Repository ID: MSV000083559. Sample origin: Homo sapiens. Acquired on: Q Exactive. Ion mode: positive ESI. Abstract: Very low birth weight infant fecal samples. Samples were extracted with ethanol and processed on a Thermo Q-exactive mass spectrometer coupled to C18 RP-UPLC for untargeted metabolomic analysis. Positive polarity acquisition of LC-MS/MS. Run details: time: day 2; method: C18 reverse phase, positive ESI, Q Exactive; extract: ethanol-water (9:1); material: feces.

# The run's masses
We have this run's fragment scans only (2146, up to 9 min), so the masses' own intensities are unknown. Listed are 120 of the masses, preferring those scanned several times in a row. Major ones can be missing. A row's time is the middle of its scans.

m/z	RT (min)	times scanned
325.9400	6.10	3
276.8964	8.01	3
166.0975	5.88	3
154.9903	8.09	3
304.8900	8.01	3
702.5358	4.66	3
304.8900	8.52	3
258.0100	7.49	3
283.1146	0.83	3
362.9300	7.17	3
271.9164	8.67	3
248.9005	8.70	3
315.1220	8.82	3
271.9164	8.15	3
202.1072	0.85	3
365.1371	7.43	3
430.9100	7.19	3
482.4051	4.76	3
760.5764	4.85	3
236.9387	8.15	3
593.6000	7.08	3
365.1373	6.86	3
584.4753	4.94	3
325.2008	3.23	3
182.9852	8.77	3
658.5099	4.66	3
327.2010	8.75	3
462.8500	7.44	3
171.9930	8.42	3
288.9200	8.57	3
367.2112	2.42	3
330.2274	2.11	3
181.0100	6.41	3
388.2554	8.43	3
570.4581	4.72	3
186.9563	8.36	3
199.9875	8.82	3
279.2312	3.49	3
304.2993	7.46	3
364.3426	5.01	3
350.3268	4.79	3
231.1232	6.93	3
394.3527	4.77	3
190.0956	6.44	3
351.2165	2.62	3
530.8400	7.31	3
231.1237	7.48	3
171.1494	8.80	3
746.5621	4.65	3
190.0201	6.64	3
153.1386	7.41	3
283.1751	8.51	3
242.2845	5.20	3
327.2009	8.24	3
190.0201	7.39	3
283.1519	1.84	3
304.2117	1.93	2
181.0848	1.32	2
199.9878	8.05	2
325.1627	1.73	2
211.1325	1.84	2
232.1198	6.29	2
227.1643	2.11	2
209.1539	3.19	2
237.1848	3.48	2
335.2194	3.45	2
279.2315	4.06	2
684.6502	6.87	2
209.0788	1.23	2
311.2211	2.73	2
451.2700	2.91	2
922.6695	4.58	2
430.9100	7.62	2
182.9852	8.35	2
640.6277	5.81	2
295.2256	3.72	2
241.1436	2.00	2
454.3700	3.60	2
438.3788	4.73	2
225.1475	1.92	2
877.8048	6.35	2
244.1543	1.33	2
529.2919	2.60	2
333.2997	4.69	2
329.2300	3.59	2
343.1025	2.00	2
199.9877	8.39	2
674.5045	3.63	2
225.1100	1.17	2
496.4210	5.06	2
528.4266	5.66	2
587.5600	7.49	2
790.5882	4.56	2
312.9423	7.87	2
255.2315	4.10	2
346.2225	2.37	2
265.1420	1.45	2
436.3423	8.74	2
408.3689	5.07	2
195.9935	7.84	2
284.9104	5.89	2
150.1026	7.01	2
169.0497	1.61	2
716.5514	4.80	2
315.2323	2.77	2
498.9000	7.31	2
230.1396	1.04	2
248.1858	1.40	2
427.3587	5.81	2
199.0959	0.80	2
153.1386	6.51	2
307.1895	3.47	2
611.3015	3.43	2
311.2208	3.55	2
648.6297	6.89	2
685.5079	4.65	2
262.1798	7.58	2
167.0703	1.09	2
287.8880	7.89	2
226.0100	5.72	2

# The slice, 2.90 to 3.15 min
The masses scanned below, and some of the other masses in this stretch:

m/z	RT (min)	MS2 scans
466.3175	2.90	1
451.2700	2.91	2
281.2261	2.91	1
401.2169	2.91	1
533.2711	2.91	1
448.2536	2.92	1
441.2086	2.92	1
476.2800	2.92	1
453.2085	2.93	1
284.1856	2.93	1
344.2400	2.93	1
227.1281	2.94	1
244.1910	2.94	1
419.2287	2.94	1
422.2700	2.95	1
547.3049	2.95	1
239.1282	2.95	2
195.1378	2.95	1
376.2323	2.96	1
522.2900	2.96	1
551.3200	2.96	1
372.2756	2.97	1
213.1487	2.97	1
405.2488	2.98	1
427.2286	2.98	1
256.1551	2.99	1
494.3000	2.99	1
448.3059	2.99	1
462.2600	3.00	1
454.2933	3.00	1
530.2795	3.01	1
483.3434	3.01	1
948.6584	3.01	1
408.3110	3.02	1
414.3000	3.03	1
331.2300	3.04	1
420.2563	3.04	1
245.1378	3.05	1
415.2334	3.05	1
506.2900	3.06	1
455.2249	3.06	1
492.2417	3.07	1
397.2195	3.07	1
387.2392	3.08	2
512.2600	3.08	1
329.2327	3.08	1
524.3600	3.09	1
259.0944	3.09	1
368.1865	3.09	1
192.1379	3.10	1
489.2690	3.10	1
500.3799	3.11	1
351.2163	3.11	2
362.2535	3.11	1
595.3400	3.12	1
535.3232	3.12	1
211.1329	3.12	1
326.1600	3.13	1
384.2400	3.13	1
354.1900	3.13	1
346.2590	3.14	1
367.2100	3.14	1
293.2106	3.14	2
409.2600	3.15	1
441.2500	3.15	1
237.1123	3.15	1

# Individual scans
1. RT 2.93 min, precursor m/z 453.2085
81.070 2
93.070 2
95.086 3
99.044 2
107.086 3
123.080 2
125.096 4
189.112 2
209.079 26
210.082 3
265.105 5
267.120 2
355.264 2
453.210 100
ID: C21H34NaO9+; most likely C21H34O9 as [M+Na]+. No structure assigned. Confidence 0.86.
Peak assignments: m/z 81.070 C6H9+; m/z 93.070 C7H9+; m/z 95.086 C7H11+; m/z 99.044 C5H7O2+; m/z 107.086 C8H11+; m/z 123.080 C8H11O+; m/z 125.096 C8H13O+; m/z 189.112 C9H17O4+; m/z 209.079 C9H14NaO4+; m/z 265.105 C12H18NaO5+; m/z 267.120 C12H20NaO5+; m/z 453.210 precursor

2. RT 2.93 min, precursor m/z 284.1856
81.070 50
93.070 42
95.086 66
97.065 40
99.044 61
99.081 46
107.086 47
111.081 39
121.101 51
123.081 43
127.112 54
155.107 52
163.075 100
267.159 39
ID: C15H26NO4+; most likely C15H22O4 as [M+NH4]+. No structure assigned. Confidence 0.89.
Peak assignments: m/z 81.070 C6H9+; m/z 93.070 C7H9+; m/z 95.086 C7H11+; m/z 97.065 C6H9O+; m/z 99.044 C5H7O2+; m/z 99.081 C6H11O+; m/z 107.086 C8H11+; m/z 111.081 C7H11O+; m/z 121.101 C9H13+; m/z 123.081 C8H11O+; m/z 127.112 C8H15O+; m/z 155.107 C9H15O2+; m/z 267.159 C15H23O4+

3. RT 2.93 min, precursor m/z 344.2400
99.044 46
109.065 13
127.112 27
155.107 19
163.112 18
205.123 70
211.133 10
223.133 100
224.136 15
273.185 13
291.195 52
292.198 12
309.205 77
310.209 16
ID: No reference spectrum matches. No confident formula.

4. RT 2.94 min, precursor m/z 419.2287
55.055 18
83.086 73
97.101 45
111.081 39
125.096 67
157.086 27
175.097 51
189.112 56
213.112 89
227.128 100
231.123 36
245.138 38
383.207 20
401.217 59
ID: Best ion formula, uncertain: C20H35O9+.
Peak assignments: m/z 55.055 C4H7+; m/z 83.086 C6H11+; m/z 97.101 C7H13+; m/z 111.081 C7H11O+; m/z 125.096 C8H13O+; m/z 157.086 C8H13O3+; m/z 175.097 C8H15O4+; m/z 189.112 C9H17O4+; m/z 213.112 C11H17O4+; m/z 227.128 C12H19O4+; m/z 231.123 C11H19O5+; m/z 245.138 C12H21O5+; m/z 383.207 C20H31O7+; m/z 401.217 C20H33O8+

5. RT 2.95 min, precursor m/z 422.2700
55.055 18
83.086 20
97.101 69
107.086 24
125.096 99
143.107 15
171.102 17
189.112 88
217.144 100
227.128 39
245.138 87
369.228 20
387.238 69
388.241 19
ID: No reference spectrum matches. No confident formula. By mass alone: 143.107 C8H15O2+, 107.086 C8H11+, 97.101 C7H13+, 83.086 C6H11+, 55.055 C4H7+.

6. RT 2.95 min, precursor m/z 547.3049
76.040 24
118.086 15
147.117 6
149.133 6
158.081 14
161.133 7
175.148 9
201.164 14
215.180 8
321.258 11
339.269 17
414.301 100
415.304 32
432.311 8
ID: The ion is C26H47N2O8S+.

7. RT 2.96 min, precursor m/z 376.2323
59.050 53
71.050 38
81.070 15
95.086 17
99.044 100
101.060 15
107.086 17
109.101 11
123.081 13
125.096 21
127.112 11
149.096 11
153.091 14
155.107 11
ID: C18H34NO7+; most likely C18H30O7 as [M+NH4]+. No structure assigned. This scan alone may not settle the call. Confidence 0.79.
Peak assignments: m/z 59.050 C3H7O+; m/z 71.050 C4H7O+; m/z 81.070 C6H9+; m/z 95.086 C7H11+; m/z 99.044 C5H7O2+; m/z 101.060 C5H9O2+; m/z 107.086 C8H11+; m/z 109.101 C8H13+; m/z 123.081 C8H11O+; m/z 125.096 C8H13O+; m/z 127.112 C8H15O+; m/z 149.096 C10H13O+; m/z 153.091 C9H13O2+; m/z 155.107 C9H15O2+

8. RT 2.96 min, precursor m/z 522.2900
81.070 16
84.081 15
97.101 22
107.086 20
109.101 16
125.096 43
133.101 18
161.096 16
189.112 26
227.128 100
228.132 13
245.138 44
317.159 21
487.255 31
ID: Best ion formula, uncertain: C24H44NO11+.
Peak assignments: m/z 81.070 C6H9+; m/z 97.101 C7H13+; m/z 107.086 C8H11+; m/z 109.101 C8H13+; m/z 125.096 C8H13O+; m/z 133.101 C10H13+; m/z 161.096 C11H13O+; m/z 189.112 C9H17O4+; m/z 227.128 C12H19O4+; m/z 245.138 C12H21O5+; m/z 317.159 C15H25O7+; m/z 487.255 C24H39O10+

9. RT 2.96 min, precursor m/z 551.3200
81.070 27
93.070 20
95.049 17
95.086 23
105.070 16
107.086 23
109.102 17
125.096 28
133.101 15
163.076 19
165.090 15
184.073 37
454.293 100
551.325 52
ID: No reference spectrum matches. Formula candidates: C30H47O9+ 0.30. By mass alone: 133.101 C10H13+, 109.102 C8H13+, 107.086 C8H11+, 105.070 C8H9+, 95.086 C7H11+, 95.049 C6H7O+, 93.070 C7H9+, 81.070 C6H9+.

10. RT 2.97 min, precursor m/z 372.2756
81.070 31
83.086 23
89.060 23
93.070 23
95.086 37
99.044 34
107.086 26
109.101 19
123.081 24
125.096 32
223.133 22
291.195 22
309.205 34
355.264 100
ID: C20H38NO5+; most likely C20H34O5 as [M+NH4]+. No structure assigned. This scan alone may not settle the call. Confidence 0.84.
Peak assignments: m/z 81.070 C6H9+; m/z 83.086 C6H11+; m/z 93.070 C7H9+; m/z 95.086 C7H11+; m/z 99.044 C5H7O2+; m/z 107.086 C8H11+; m/z 109.101 C8H13+; m/z 123.081 C8H11O+; m/z 125.096 C8H13O+; m/z 291.195 C18H27O3+; m/z 309.205 C18H29O4+

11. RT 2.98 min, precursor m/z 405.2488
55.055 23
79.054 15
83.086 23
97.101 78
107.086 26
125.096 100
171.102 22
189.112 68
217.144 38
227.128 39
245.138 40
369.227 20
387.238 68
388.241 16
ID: Best ion formula, uncertain: C20H37O8+.
Peak assignments: m/z 55.055 C4H7+; m/z 79.054 C6H7+; m/z 83.086 C6H11+; m/z 97.101 C7H13+; m/z 107.086 C8H11+; m/z 125.096 C8H13O+; m/z 171.102 C9H15O3+; m/z 189.112 C9H17O4+; m/z 217.144 C11H21O4+; m/z 227.128 C12H19O4+; m/z 245.138 C12H21O5+; m/z 369.227 C20H33O6+; m/z 387.238 C20H35O7+

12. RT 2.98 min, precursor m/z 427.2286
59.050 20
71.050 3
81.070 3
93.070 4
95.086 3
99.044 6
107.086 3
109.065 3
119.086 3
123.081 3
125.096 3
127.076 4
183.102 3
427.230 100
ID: C20H36NaO8+; most likely C20H36O8 as [M+Na]+. No structure assigned. Confidence 0.87.
Peak assignments: m/z 59.050 C3H7O+; m/z 71.050 C4H7O+; m/z 81.070 C6H9+; m/z 93.070 C7H9+; m/z 95.086 C7H11+; m/z 99.044 C5H7O2+; m/z 107.086 C8H11+; m/z 109.065 C7H9O+; m/z 119.086 C9H11+; m/z 123.081 C8H11O+; m/z 125.096 C8H13O+; m/z 127.076 C7H11O2+; m/z 183.102 C10H15O3+; m/z 427.230 precursor

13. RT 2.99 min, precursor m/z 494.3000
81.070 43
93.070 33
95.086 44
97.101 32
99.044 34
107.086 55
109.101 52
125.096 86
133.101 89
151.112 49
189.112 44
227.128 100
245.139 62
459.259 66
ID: Best ion formula, uncertain: C23H44NO10+.
Peak assignments: m/z 81.070 C6H9+; m/z 93.070 C7H9+; m/z 95.086 C7H11+; m/z 97.101 C7H13+; m/z 99.044 C5H7O2+; m/z 107.086 C8H11+; m/z 109.101 C8H13+; m/z 125.096 C8H13O+; m/z 133.101 C10H13+; m/z 151.112 C10H15O+; m/z 189.112 C9H17O4+; m/z 227.128 C12H19O4+; m/z 245.139 C12H21O5+; m/z 459.259 C23H39O9+

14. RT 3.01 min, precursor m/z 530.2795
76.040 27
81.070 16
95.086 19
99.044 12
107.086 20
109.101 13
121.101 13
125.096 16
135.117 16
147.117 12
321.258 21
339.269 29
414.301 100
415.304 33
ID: The ion is C26H44NO8S+. Confidence 0.93. Likely class: Steroids and steroid derivatives.
Peak assignments: m/z 76.040 C2H6NO2+; m/z 81.070 C6H9+; m/z 95.086 C7H11+; m/z 99.044 C5H7O2+; m/z 107.086 C8H11+; m/z 109.101 C8H13+; m/z 121.101 C9H13+; m/z 125.096 C8H13O+; m/z 135.117 C10H15+; m/z 147.117 C11H15+; m/z 321.258 C24H33+; m/z 339.269 C24H35O+

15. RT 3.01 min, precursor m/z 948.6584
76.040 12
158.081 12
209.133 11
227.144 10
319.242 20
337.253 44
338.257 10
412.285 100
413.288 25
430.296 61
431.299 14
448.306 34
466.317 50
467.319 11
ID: [2M+NH4]+ of C26H43NO6; probably glycocholic acid, CC(CCC(=O)NCC(=O)O)C1CCC2C3C(O)CC4CC(O)CCC4(C)C3CC(O)C12C or a near isomer. Confidence 0.85. Likely class: Steroids and steroid derivatives. Another ion of the same compound would help confirm this.
Peak assignments: m/z 76.040 C2H6NO2+; m/z 158.081 C7H12NO3+; m/z 209.133 C16H17+; m/z 227.144 C16H19O+; m/z 319.242 C24H31+; m/z 337.253 C24H33O+; m/z 412.285 C26H38NO3+; m/z 430.296 C26H40NO4+; m/z 448.306 C26H42NO5+; m/z 466.317 C26H44NO6+

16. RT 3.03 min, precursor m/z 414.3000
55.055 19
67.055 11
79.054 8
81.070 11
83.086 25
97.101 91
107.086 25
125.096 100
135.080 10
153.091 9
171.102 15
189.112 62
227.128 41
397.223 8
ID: Best ion formula, uncertain: C26H40NO3+. Possibly formed in the source. Confidence 0.78.
Peak assignments: m/z 55.055 C4H7+; m/z 67.055 C5H7+; m/z 79.054 C6H7+; m/z 81.070 C6H9+; m/z 83.086 C6H11+; m/z 97.101 C7H13+; m/z 107.086 C8H11+; m/z 125.096 C8H13O+; m/z 135.080 C9H11O+; m/z 153.091 C9H13O2+; m/z 171.102 C9H15O3+

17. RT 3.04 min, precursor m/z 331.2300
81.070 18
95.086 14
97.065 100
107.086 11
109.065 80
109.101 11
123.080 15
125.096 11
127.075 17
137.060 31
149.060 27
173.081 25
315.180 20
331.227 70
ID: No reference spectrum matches. Formula candidates: C18H35O3S+ 0.50. Assuming C18H35O3S+: assigned product ions: 137.060 C8H9O2+, 127.075 C7H11O2+, 125.096 C8H13O+, 123.080 C8H11O+, 109.101 C8H13+, 109.065 C7H9O+, 107.086 C8H11+, 97.065 C6H9O+, 95.086 C7H11+, 81.070 C6H9+.

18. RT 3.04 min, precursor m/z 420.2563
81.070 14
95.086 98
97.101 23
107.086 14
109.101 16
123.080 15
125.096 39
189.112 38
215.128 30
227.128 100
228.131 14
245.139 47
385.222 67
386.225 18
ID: Best ion formula, uncertain: C20H38NO8+.
Peak assignments: m/z 81.070 C6H9+; m/z 95.086 C7H11+; m/z 97.101 C7H13+; m/z 107.086 C8H11+; m/z 109.101 C8H13+; m/z 123.080 C8H11O+; m/z 125.096 C8H13O+; m/z 189.112 C9H17O4+; m/z 215.128 C11H19O4+; m/z 227.128 C12H19O4+; m/z 245.139 C12H21O5+; m/z 385.222 C20H33O7+

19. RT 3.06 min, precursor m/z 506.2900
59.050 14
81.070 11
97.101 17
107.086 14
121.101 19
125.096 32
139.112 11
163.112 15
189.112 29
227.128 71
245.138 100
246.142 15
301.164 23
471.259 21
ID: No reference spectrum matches. No confident formula. By mass alone: 163.112 C11H15O+, 121.101 C9H13+, 107.086 C8H11+, 97.101 C7H13+, 81.070 C6H9+, 59.050 C3H7O+.

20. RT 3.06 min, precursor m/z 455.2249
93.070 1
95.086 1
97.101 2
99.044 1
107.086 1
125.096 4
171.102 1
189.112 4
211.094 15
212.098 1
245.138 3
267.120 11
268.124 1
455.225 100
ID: Best ion formula, uncertain: C21H36NaO9+.
Peak assignments: m/z 93.070 C7H9+; m/z 95.086 C7H11+; m/z 97.101 C7H13+; m/z 99.044 C5H7O2+; m/z 107.086 C8H11+; m/z 125.096 C8H13O+; m/z 171.102 C9H15O3+; m/z 189.112 C9H17O4+; m/z 211.094 C9H16NaO4+; m/z 245.138 C12H21O5+; m/z 267.120 C12H20NaO5+; m/z 455.225 precursor

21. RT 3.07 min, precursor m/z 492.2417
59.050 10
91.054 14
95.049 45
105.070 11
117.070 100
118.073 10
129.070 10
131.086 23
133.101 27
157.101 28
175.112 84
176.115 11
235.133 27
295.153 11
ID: C22H38NO11+; most likely C22H34O11 as [M+NH4]+. No structure assigned. Confidence 0.87.
Peak assignments: m/z 59.050 C3H7O+; m/z 91.054 C7H7+; m/z 95.049 C6H7O+; m/z 105.070 C8H9+; m/z 117.070 C9H9+; m/z 129.070 C10H9+; m/z 131.086 C10H11+; m/z 133.101 C10H13+; m/z 157.101 C12H13+; m/z 175.112 C12H15O+; m/z 235.133 C14H19O3+; m/z 295.153 C16H23O5+

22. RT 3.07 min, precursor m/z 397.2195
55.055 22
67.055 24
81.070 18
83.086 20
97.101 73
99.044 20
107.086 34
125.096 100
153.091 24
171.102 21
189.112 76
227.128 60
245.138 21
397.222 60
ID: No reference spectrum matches. Formula candidates: C19H34NaO7+ 0.18. By mass alone: 171.102 C9H15O3+, 107.086 C8H11+, 97.101 C7H13+, 83.086 C6H11+, 81.070 C6H9+, 67.055 C5H7+, 55.055 C4H7+.

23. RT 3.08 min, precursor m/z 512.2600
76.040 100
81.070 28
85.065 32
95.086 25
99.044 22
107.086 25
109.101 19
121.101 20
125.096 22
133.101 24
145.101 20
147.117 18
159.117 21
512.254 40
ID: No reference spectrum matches. No confident formula. By mass alone: 159.117 C12H15+, 147.117 C11H15+, 145.101 C11H13+, 133.101 C10H13+, 121.101 C9H13+, 109.101 C8H13+, 107.086 C8H11+, 95.086 C7H11+, 85.065 C5H9O+, 81.070 C6H9+, 76.040 C2H6NO2+.

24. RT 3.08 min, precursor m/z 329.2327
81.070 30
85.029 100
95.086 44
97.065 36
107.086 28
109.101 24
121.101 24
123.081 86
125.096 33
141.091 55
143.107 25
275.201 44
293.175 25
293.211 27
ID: C18H33O5+; most likely C18H32O5 as [M+H]+. No structure assigned. Confidence 0.84.
Peak assignments: m/z 81.070 C6H9+; m/z 85.029 C4H5O2+; m/z 95.086 C7H11+; m/z 97.065 C6H9O+; m/z 107.086 C8H11+; m/z 109.101 C8H13+; m/z 121.101 C9H13+; m/z 123.081 C8H11O+; m/z 125.096 C8H13O+; m/z 141.091 C8H13O2+; m/z 143.107 C8H15O2+; m/z 275.201 C18H27O2+; m/z 293.211 C18H29O3+

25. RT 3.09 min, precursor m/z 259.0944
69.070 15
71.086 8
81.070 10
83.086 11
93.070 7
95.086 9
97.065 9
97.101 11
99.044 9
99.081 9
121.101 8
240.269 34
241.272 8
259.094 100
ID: C13H16NaO4+; most likely C13H16O4 as [M+Na]+. No structure assigned. Confidence 0.83.
Peak assignments: m/z 69.070 C5H9+; m/z 71.086 C5H11+; m/z 81.070 C6H9+; m/z 83.086 C6H11+; m/z 93.070 C7H9+; m/z 95.086 C7H11+; m/z 97.065 C6H9O+; m/z 97.101 C7H13+; m/z 99.044 C5H7O2+; m/z 99.081 C6H11O+; m/z 121.101 C9H13+; m/z 259.094 precursor

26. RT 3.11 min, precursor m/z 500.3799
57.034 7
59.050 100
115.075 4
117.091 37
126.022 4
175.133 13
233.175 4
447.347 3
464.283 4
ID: Tentatively PPG (8), CC(O)COC(C)COC(C)COC(C)COC(C)COC(C)COC(C)COC(C)CO (C24H50O9, [M+NH4]+). Confidence 0.58.
Peak assignments: m/z 57.034 C3H5O+; m/z 59.050 C3H7O+; m/z 117.091 C6H13O2+; m/z 175.133 C9H19O3+; m/z 233.175 C12H25O4+
Candidates for C24H50O9 [M+NH4]+, with the chance of each: 58% PPG (8), CC(O)COC(C)COC(C)COC(C)COC(C)COC(C)COC(C)COC(C)CO; 8% CC(O)COC(C)COC(C)COC(C)COCC(C)OCC(C)OCC(C)OCC(C)O; 34% none of these

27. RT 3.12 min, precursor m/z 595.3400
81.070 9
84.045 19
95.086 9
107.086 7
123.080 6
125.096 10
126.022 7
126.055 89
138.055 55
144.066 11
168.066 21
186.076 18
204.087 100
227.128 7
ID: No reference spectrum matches. No confident formula. By mass alone: 144.066 C6H10NO3+, 107.086 C8H11+, 95.086 C7H11+, 84.045 C4H6NO+, 81.070 C6H9+. Commonly read as 84.045 (glutamate or glutamine fragment), though other structures fit.

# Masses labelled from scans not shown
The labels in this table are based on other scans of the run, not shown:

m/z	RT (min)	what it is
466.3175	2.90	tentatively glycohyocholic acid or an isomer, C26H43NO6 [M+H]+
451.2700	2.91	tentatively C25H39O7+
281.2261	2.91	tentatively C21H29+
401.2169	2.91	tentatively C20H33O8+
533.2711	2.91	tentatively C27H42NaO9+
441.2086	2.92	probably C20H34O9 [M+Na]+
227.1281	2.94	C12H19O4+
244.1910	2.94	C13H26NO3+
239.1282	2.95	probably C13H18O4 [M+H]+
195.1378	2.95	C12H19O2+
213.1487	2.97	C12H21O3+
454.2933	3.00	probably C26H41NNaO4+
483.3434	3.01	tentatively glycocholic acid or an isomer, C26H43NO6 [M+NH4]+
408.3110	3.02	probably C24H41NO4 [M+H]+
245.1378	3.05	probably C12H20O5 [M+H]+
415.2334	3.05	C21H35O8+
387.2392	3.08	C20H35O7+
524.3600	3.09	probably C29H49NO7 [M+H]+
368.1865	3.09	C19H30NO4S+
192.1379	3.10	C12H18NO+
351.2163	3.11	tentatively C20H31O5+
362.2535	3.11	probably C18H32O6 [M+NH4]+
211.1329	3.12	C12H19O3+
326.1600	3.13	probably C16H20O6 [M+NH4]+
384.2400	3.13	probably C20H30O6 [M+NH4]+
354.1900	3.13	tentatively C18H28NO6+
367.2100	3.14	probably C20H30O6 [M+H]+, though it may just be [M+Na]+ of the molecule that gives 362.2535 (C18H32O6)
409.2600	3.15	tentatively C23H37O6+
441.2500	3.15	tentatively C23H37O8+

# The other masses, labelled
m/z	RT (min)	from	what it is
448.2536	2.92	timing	probably [M+NH4]+ of the molecule that gives 453.2085 (C21H34O9)
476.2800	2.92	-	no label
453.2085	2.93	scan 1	probably C21H34O9 [M+Na]+
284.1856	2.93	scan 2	probably C15H22O4 [M+NH4]+
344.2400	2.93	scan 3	no label
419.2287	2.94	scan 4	tentatively C20H35O9+
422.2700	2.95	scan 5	no label
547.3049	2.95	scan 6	probably C26H47N2O8S+
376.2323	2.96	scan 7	probably C18H30O7 [M+NH4]+
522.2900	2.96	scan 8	tentatively C24H44NO11+
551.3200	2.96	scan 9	no label
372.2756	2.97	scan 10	probably C20H34O5 [M+NH4]+
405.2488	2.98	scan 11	tentatively C20H37O8+
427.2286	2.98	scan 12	probably C20H36O8 [M+Na]+
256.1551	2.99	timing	probably [M+NH4]+ of the molecule that gives 239.1282 (C13H18O4)
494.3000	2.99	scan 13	tentatively C23H44NO10+
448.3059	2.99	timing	probably [M+H-H2O]+ of the molecule that gives 483.3434 (tentatively glycocholic acid or an isomer)
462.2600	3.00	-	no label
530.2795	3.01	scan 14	C26H44NO8S+
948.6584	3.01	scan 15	likely glycocholic acid or an isomer, C26H43NO6 [2M+NH4]+
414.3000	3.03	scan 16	tentatively C26H40NO3+
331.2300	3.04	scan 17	no label
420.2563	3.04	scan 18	tentatively C20H38NO8+
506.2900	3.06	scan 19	no label
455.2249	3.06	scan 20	tentatively C21H36NaO9+
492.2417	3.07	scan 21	probably C22H34O11 [M+NH4]+
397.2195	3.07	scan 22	no label
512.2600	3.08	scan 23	no label
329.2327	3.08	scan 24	probably C18H32O5 [M+H]+
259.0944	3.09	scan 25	probably C13H16O4 [M+Na]+
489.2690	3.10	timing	probably [2M+H]+ of the molecule that gives 245.1378 (C12H20O5)
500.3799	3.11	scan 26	tentatively PPG (8), C24H50O9 [M+NH4]+, usually a lab contaminant
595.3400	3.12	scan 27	no label
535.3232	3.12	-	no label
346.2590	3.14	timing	probably [M+NH4]+ of the molecule that gives 329.2327 (C18H32O5)
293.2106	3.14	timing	probably [M+H-2H2O]+ of the molecule that gives 329.2327 (C18H32O5)
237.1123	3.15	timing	probably [M+H]+ of the molecule that gives 259.0944 (C13H16O4)

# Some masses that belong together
- At 2.93 min, 2 masses probably come from one molecule, C21H34O9: 453.2085 [M+Na]+ and 448.2536 [M+NH4]+.
- At 2.95 min, 2 masses probably come from one molecule, C13H18O4: 239.1282 [M+H]+ and 256.1551 [M+NH4]+.
- At 3.01 min, 2 masses probably come from one molecule, tentatively glycocholic acid or an isomer (C26H43NO6): 483.3434 [M+NH4]+ and 448.3059 [M+H-H2O]+.
- At 3.05 min, 2 masses probably come from one molecule, C12H20O5: 245.1378 [M+H]+ and 489.2690 [2M+H]+.
- At 3.08 min, 3 masses probably come from one molecule, C18H32O5: 329.2327 [M+H]+, 346.2590 [M+NH4]+ and 293.2106 [M+H-2H2O]+.
- At 3.09 min, 2 masses probably come from one molecule, C13H16O4: 259.0944 [M+Na]+ and 237.1123 [M+H]+.